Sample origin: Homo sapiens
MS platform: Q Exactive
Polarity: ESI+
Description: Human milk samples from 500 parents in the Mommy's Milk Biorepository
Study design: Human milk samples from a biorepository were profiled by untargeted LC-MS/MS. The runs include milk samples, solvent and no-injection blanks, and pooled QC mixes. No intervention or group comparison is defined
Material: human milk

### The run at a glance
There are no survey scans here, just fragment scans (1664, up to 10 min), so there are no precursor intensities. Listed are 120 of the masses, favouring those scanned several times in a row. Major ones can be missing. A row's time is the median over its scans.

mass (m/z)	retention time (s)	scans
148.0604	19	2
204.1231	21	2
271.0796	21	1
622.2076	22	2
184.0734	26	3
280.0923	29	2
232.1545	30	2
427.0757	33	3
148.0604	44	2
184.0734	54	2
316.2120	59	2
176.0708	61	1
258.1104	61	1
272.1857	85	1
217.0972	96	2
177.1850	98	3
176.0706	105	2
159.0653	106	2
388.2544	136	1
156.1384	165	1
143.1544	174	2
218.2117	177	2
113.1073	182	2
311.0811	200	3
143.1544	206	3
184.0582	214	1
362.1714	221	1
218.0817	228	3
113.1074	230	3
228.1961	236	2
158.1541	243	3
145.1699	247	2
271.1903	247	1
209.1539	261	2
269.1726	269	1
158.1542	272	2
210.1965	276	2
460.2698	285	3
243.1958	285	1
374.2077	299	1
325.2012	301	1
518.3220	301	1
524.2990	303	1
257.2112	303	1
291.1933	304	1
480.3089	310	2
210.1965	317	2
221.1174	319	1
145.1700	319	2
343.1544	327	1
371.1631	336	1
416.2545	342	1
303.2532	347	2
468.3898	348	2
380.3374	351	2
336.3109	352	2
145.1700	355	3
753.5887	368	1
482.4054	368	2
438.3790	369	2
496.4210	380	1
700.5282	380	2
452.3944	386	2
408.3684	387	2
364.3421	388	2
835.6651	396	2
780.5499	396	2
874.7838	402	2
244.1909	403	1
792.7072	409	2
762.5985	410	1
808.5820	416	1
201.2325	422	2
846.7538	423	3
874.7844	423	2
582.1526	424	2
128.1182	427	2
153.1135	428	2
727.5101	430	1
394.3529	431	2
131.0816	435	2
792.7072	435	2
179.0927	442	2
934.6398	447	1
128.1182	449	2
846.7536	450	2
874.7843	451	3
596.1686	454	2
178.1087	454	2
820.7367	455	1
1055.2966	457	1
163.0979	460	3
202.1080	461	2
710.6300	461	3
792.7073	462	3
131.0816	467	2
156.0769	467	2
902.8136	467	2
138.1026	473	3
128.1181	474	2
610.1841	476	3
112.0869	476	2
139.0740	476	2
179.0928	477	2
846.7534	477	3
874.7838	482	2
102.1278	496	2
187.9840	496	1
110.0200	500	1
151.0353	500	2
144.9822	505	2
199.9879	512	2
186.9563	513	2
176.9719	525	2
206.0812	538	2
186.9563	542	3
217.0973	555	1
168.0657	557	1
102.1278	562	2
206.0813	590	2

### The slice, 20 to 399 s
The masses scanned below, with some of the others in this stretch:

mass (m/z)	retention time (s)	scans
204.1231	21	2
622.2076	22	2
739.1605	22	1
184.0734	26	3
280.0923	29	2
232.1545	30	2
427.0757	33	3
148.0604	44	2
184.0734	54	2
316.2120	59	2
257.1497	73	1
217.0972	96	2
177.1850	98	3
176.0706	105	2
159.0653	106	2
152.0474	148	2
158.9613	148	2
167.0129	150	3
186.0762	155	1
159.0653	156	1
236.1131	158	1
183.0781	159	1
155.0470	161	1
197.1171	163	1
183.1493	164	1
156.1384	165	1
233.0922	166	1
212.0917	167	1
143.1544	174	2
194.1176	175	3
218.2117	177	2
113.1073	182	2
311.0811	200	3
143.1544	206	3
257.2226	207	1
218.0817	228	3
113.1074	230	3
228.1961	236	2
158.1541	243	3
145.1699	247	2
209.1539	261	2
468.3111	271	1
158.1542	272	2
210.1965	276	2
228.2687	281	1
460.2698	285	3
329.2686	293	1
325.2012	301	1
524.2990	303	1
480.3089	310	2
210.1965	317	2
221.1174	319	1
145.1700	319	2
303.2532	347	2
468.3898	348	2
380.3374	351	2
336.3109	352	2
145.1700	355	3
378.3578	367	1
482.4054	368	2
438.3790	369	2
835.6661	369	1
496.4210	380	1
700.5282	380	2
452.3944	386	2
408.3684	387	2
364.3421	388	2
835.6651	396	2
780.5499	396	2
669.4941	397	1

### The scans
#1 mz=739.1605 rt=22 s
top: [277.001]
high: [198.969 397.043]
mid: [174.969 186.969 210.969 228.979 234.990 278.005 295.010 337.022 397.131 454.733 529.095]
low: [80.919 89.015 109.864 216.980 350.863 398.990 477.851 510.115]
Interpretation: C23H33F2N4O21+ fits the precursor's mass; [M+H]+ of C23H32F2N4O21. Structure not assigned.
Peaks:
228.979 C5H3F2O8+
216.980 C4H3F2O8+
210.969 C5HF2O7+
198.969 C4HF2O7+
89.015 C2H2FN2O+

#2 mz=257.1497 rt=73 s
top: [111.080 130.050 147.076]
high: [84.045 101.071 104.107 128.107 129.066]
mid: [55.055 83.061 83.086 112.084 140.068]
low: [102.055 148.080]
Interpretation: Ion formula C12H21N2O4+; adduct and structure open. Confidence 1.00. Class: Carboxylic acids and derivatives.
Peaks:
147.076 C5H11N2O3+
130.050 C5H8NO3+
129.066 C5H9N2O2+
128.107 C7H14NO+
111.080 C7H11O+
104.107 C5H14NO+
102.055 C4H8NO2+
101.071 C4H9N2O+
84.045 C4H6NO+
83.086 C6H11+
83.061 C4H7N2+
55.055 C4H7+

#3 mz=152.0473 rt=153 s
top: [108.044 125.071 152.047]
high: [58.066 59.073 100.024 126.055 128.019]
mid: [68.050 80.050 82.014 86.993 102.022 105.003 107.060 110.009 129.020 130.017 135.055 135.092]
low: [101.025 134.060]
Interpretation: Ion formula probably C6H11KNO+. This ion alone may not settle the call. Some main peaks are unassigned, so the spectrum may be mixed.

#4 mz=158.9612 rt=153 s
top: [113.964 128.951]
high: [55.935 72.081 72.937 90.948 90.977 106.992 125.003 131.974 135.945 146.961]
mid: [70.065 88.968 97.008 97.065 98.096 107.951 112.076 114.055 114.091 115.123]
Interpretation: Likely inorganic or metal-containing ion. Confidence 0.80.

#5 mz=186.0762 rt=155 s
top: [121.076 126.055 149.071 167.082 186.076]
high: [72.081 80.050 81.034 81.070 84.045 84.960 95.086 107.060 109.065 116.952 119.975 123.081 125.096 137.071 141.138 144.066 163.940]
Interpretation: Ion formula C8H12NO4+; adduct and structure open. A better scan would help confirm this.

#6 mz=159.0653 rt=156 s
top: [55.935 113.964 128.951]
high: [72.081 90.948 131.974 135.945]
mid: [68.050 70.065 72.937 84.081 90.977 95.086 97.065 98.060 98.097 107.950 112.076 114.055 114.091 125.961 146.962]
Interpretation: Fragments with one fitting formula: 114.055 C5H8NO2+, 98.060 C5H8NO+, 97.065 C6H9O+, 68.050 C4H6N+. No formula scored well. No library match.

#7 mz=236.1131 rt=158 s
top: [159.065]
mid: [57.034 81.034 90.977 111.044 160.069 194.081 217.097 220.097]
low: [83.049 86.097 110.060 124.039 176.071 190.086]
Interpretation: Likely triacetin, CC(=O)OCC(COC(C)=O)OC(C)=O (C9H14O6, [M+NH4]+). Confidence 0.83.
Peaks:
159.065 C7H11O4+ loss of C2H7NO2
111.044 C6H7O2+
83.049 C5H7O+
81.034 C5H5O+
57.034 C3H5O+
Structure candidates for C9H14O6 [M+NH4]+, most likely first:
triacetin, CC(=O)OCC(COC(C)=O)OC(C)=O (0.83)
none of these (0.17)

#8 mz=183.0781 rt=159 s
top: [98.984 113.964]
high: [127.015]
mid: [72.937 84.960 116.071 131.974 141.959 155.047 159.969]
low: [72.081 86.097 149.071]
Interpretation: Likely Triethyl phosphate, CCOP(=O)(OCC)OCC (C6H15O4P, [M+H]+). Confidence 0.77.
Peaks:
155.047 C4H12O4P+ loss of C2H4
127.015 C2H8O4P+ loss of C4H8
98.984 H4O4P+ loss of C6H12
Structure candidates for C6H15O4P [M+H]+, most likely first:
Triethyl phosphate, CCOP(=O)(OCC)OCC (0.77)
none of these (0.23)

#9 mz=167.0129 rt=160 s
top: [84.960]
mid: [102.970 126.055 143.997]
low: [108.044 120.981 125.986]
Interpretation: Reads as calcium adduct ion (CaC5H7N2O2+). Confidence 0.65.

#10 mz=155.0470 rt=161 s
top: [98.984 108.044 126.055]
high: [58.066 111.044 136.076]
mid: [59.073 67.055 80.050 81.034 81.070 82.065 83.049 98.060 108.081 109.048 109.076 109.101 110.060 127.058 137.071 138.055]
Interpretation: Ion formula probably C4H12O4P+. May be an in-source fragment. Some main peaks are unassigned, so the spectrum may be mixed.

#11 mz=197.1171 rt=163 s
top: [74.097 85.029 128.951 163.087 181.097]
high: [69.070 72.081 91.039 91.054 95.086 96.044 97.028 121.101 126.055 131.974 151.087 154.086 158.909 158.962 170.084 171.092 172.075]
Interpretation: Ion formula probably C11H17O3+. A better scan would help confirm this. Some main peaks are unassigned, so the spectrum may be mixed.

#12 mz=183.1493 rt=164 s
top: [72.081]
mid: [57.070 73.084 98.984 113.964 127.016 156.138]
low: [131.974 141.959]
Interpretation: Likely formula C10H18N2O ([M+H]+, ion C10H19N2O+). Confidence 0.80.
Peaks:
156.138 C9H18NO+ loss of HCN
72.081 C4H10N+
57.070 C4H9+

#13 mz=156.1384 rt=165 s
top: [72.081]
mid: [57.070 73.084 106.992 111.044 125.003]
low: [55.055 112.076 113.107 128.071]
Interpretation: Likely formula C9H17NO ([M+H]+, ion C9H18NO+). Confidence 0.85.
Peaks:
112.076 C6H10NO+ loss of C3H8
72.081 C4H10N+ loss of C5H8O
57.070 C4H9+ loss of C5H9NO
55.055 C4H7+

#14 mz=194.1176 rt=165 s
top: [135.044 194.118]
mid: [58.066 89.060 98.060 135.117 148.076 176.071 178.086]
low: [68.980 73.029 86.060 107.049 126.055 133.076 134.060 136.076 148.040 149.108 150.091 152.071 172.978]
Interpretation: Likely formula C11H15NO2 ([M+H]+, ion C11H16NO2+). Confidence 0.72.
Peaks:
194.118 C11H16NO2+ precursor
178.086 C10H12NO2+ loss of CH4
152.071 C8H10NO2+ loss of C3H6
150.091 C9H12NO+ loss of C2H4O
148.076 C9H10NO+ loss of C2H6O
136.076 C8H10NO+ loss of C3H6O
135.117 C10H15+ loss of CHNO2
135.044 C8H7O2+ loss of C3H9N
134.060 C8H8NO+ loss of C3H8O
126.055 C6H8NO2+ loss of C5H8
107.049 C7H7O+ loss of C4H9NO
98.060 C5H8NO+ loss of C6H8O
86.060 C4H8NO+
73.029 C3H5O2+
58.066 C3H8N+

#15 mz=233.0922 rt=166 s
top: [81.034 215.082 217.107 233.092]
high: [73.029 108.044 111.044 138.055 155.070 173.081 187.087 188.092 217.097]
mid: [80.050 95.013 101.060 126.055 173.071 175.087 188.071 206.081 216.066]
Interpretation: Ion formula C12H13N2O3+; adduct and structure open. Confidence 0.97.
Peaks:
233.092 C12H13N2O3+ precursor
216.066 C12H10NO3+ loss of NH3
215.082 C12H11N2O2+ loss of H2O
206.081 C11H12NO3+ loss of HCN
188.071 C11H10NO2+ loss of CH3NO
187.087 C11H11N2O+ loss of CH2O2
173.071 C10H9N2O+ loss of C2H4O2
155.070 C8H11O3+ loss of C4H2N2
138.055 C7H8NO2+ loss of C5H5NO
126.055 C6H8NO2+
111.044 C6H7O2+
108.044 C6H6NO+
101.060 C5H9O2+
95.013 C5H3O2+
81.034 C5H5O+
80.050 C5H6N+
73.029 C3H5O2+

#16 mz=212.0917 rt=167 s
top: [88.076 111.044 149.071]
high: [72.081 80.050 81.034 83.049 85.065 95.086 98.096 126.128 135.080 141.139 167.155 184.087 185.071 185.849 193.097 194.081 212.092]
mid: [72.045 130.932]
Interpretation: Losses from the precursor: H2O to 194.081, C5H7NO3 to 83.049, C5H8O4 to 80.050. Fragments with one fitting formula: 135.080 C9H11O+, 111.044 C6H7O2+, 98.096 C6H12N+, 95.086 C7H11+, 88.076 C4H10NO+, 85.065 C5H9O+, 83.049 C5H7O+, 81.034 C5H5O+, 80.050 C5H6N+, 72.081 C4H10N+, 72.045 C3H6NO+. No formula scored well. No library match.

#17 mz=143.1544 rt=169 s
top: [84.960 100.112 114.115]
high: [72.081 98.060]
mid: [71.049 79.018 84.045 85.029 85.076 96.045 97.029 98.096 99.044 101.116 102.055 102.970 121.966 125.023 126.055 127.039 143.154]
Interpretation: Likely formula C8H18N2 ([M+H]+, ion C8H19N2+). Confidence 0.81.
Peaks:
143.154 C8H19N2+ precursor
100.112 C6H14N+ loss of C2H5N
98.096 C6H12N+ loss of C2H7N
85.076 C4H9N2+ loss of C4H10
72.081 C4H10N+ loss of C4H9N

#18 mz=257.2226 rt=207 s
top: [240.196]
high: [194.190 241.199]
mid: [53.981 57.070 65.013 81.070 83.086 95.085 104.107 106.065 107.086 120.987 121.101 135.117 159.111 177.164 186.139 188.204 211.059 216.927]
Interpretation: Ion formula C14H29N2O2+; adduct and structure open. Confidence 0.97.
Peaks:
240.196 C14H26NO2+ loss of NH3
194.190 C13H24N+ loss of CH5NO2
177.164 C13H21+
135.117 C10H15+
121.101 C9H13+
107.086 C8H11+
106.065 C7H8N+
104.107 C5H14NO+
95.085 C7H11+
83.086 C6H11+
81.070 C6H9+
65.013 C3HN2+
57.070 C4H9+
Structure candidates, most likely first:
tetradecanediamide, NC(=O)CCCCCCCCCCCCC(N)=O as [M+H]+ (0.23)
13-cyanotridecanoic acid, N#CCCCCCCCCCCCCC(=O)O as [M+NH4]+ (0.05)
none of these (0.72)

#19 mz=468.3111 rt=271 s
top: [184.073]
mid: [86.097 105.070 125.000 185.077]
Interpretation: Ion C29H42NO4+; neutral C29H41NO4, RDBE 10; structure open.
Peaks:
105.070 C8H9+
86.097 C5H12N+

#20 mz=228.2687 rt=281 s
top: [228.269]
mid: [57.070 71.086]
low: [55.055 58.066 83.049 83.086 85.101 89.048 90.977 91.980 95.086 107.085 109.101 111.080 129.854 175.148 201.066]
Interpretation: Ion formula C15H34N+; adduct and structure open. Confidence 1.00.
Peaks:
228.269 C15H34N+ precursor
85.101 C6H13+
83.086 C6H11+
71.086 C5H11+
57.070 C4H9+
55.055 C4H7+

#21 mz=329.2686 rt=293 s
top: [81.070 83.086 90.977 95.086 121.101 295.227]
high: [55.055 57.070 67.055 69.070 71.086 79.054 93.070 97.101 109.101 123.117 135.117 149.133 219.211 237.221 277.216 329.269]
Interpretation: Ion formula C19H37O4+; adduct and structure open. Confidence 1.00. Class: Glycerolipids.
Peaks:
329.269 C19H37O4+ precursor
295.227 C18H31O3+
277.216 C18H29O2+
237.221 C16H29O+ loss of C3H8O3
219.211 C16H27+
149.133 C11H17+
135.117 C10H15+
123.117 C9H15+
121.101 C9H13+
109.101 C8H13+
97.101 C7H13+
95.086 C7H11+
93.070 C7H9+
83.086 C6H11+
81.070 C6H9+
79.054 C6H7+
71.086 C5H11+
69.070 C5H9+
67.055 C5H7+
57.070 C4H9+
55.055 C4H7+

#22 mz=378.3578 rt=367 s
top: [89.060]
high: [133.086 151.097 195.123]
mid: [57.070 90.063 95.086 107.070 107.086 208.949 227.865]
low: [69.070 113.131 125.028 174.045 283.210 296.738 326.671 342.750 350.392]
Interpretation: Likely formula C21H44O4 ([M+NH4]+, ion C21H48NO4+). Confidence 0.91. Class: Organooxygen compounds.
Peaks:
151.097 C6H15O4+
107.086 C8H11+
107.070 C4H11O3+
95.086 C7H11+
69.070 C5H9+
57.070 C4H9+
Structure candidates for C21H44O4 [M+NH4]+, most likely first:
2-[2-(2-pentadecoxyethoxy)ethoxy]ethanol, CCCCCCCCCCCCCCCOCCOCCOCCO (0.48)
none of these (0.52)

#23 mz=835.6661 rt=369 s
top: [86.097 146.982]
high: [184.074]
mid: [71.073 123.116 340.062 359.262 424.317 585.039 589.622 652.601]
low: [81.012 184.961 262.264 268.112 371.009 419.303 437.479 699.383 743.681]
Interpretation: Likely formula C47H93N2O6P ([M+Na]+, ion C47H93N2NaO6P+). Confidence 0.92. Class: Sphingolipids.
Peaks:
743.681 C44H92N2O4P+ loss of C3HNaO2
652.601 C42H79NNaO2+
184.961 C4H3NaO5P+
146.982 C2H5NaO4P+
123.116 C9H15+
86.097 C5H12N+

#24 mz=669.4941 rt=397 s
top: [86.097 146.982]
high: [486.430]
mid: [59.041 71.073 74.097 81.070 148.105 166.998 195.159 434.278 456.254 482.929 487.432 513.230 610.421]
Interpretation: Likely formula C35H71N2O6P ([M+Na]+, ion C35H71N2NaO6P+). Confidence 0.94. Class: Sphingolipids.
Peaks:
610.421 C32H62NNaO6P+ loss of C3H9N
486.430 C32H56NO2+
146.982 C2H5NaO4P+
86.097 C5H12N+
81.070 C6H9+
74.097 C4H12N+

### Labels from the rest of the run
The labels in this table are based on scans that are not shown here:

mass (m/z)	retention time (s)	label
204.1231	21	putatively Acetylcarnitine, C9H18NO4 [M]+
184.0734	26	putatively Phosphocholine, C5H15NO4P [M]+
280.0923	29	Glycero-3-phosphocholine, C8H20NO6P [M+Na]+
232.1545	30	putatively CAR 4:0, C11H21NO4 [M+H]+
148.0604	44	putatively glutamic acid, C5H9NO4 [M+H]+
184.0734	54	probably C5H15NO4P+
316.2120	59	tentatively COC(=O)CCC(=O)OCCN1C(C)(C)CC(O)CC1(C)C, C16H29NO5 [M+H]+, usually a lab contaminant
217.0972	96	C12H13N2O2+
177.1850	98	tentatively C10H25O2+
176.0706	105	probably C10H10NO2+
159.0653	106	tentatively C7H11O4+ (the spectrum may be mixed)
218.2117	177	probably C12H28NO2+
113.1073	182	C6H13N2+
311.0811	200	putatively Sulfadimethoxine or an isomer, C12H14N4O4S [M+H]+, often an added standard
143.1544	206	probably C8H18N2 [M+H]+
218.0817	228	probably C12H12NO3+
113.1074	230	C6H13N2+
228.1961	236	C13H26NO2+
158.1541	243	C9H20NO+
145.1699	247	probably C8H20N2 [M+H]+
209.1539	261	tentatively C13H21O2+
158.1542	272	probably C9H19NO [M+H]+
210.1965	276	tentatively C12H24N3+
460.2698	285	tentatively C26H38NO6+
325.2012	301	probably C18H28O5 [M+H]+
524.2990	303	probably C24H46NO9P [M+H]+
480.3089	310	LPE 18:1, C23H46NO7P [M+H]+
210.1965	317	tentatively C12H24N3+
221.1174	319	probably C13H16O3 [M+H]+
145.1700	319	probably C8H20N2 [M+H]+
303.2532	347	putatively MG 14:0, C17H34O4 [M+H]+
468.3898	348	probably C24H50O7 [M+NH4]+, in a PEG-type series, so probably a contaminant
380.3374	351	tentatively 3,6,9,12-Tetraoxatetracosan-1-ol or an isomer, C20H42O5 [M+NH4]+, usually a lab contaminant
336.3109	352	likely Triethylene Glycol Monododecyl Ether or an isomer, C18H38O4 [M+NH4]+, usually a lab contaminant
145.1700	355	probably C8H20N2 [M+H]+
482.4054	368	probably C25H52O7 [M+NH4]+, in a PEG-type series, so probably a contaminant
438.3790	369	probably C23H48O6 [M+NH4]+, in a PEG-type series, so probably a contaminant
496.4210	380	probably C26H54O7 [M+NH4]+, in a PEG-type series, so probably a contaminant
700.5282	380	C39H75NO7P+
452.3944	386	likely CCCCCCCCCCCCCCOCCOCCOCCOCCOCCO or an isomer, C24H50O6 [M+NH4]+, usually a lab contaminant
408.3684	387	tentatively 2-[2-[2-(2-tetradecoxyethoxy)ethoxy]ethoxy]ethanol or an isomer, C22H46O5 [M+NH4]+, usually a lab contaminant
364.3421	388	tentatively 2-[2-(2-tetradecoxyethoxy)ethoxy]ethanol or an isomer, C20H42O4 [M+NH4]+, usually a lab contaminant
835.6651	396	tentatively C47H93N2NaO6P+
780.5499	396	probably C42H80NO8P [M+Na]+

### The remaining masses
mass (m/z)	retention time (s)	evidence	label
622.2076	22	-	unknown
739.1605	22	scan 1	probably C23H32F2N4O21 [M+H]+
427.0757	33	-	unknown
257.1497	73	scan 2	C12H21N2O4+
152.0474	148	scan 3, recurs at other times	tentatively C6H11KNO+ (the spectrum may be mixed) (perhaps background, or a peak's tail)
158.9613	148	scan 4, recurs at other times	probably an inorganic or metal-containing ion (perhaps background, or a peak's tail)
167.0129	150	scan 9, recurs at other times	probably a calcium adduct ion (perhaps background, or a peak's tail)
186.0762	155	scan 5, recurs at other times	probably C8H12NO4+ (perhaps background, or a peak's tail)
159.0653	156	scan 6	unknown
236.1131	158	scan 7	likely triacetin, C9H14O6 [M+NH4]+
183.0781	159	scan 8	likely Triethyl phosphate, C6H15O4P [M+H]+, usually a lab contaminant
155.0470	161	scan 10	tentatively C4H12O4P+ (the spectrum may be mixed)
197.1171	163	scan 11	tentatively C11H17O3+ (the spectrum may be mixed)
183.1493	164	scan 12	probably C10H18N2O [M+H]+
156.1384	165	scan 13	probably C9H17NO [M+H]+
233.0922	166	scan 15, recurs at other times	C12H13N2O3+ (perhaps background, or a peak's tail)
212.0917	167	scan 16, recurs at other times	unknown (perhaps background, or a peak's tail)
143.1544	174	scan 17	probably C8H18N2 [M+H]+
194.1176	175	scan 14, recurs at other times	probably C11H15NO2 [M+H]+ (perhaps background, or a peak's tail)
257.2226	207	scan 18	C14H29N2O2+
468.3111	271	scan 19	C29H42NO4+
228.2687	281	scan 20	C15H34N+
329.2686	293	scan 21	C19H37O4+
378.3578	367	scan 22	probably C21H44O4 [M+NH4]+
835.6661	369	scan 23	probably C47H93N2O6P [M+Na]+
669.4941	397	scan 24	probably C35H71N2O6P [M+Na]+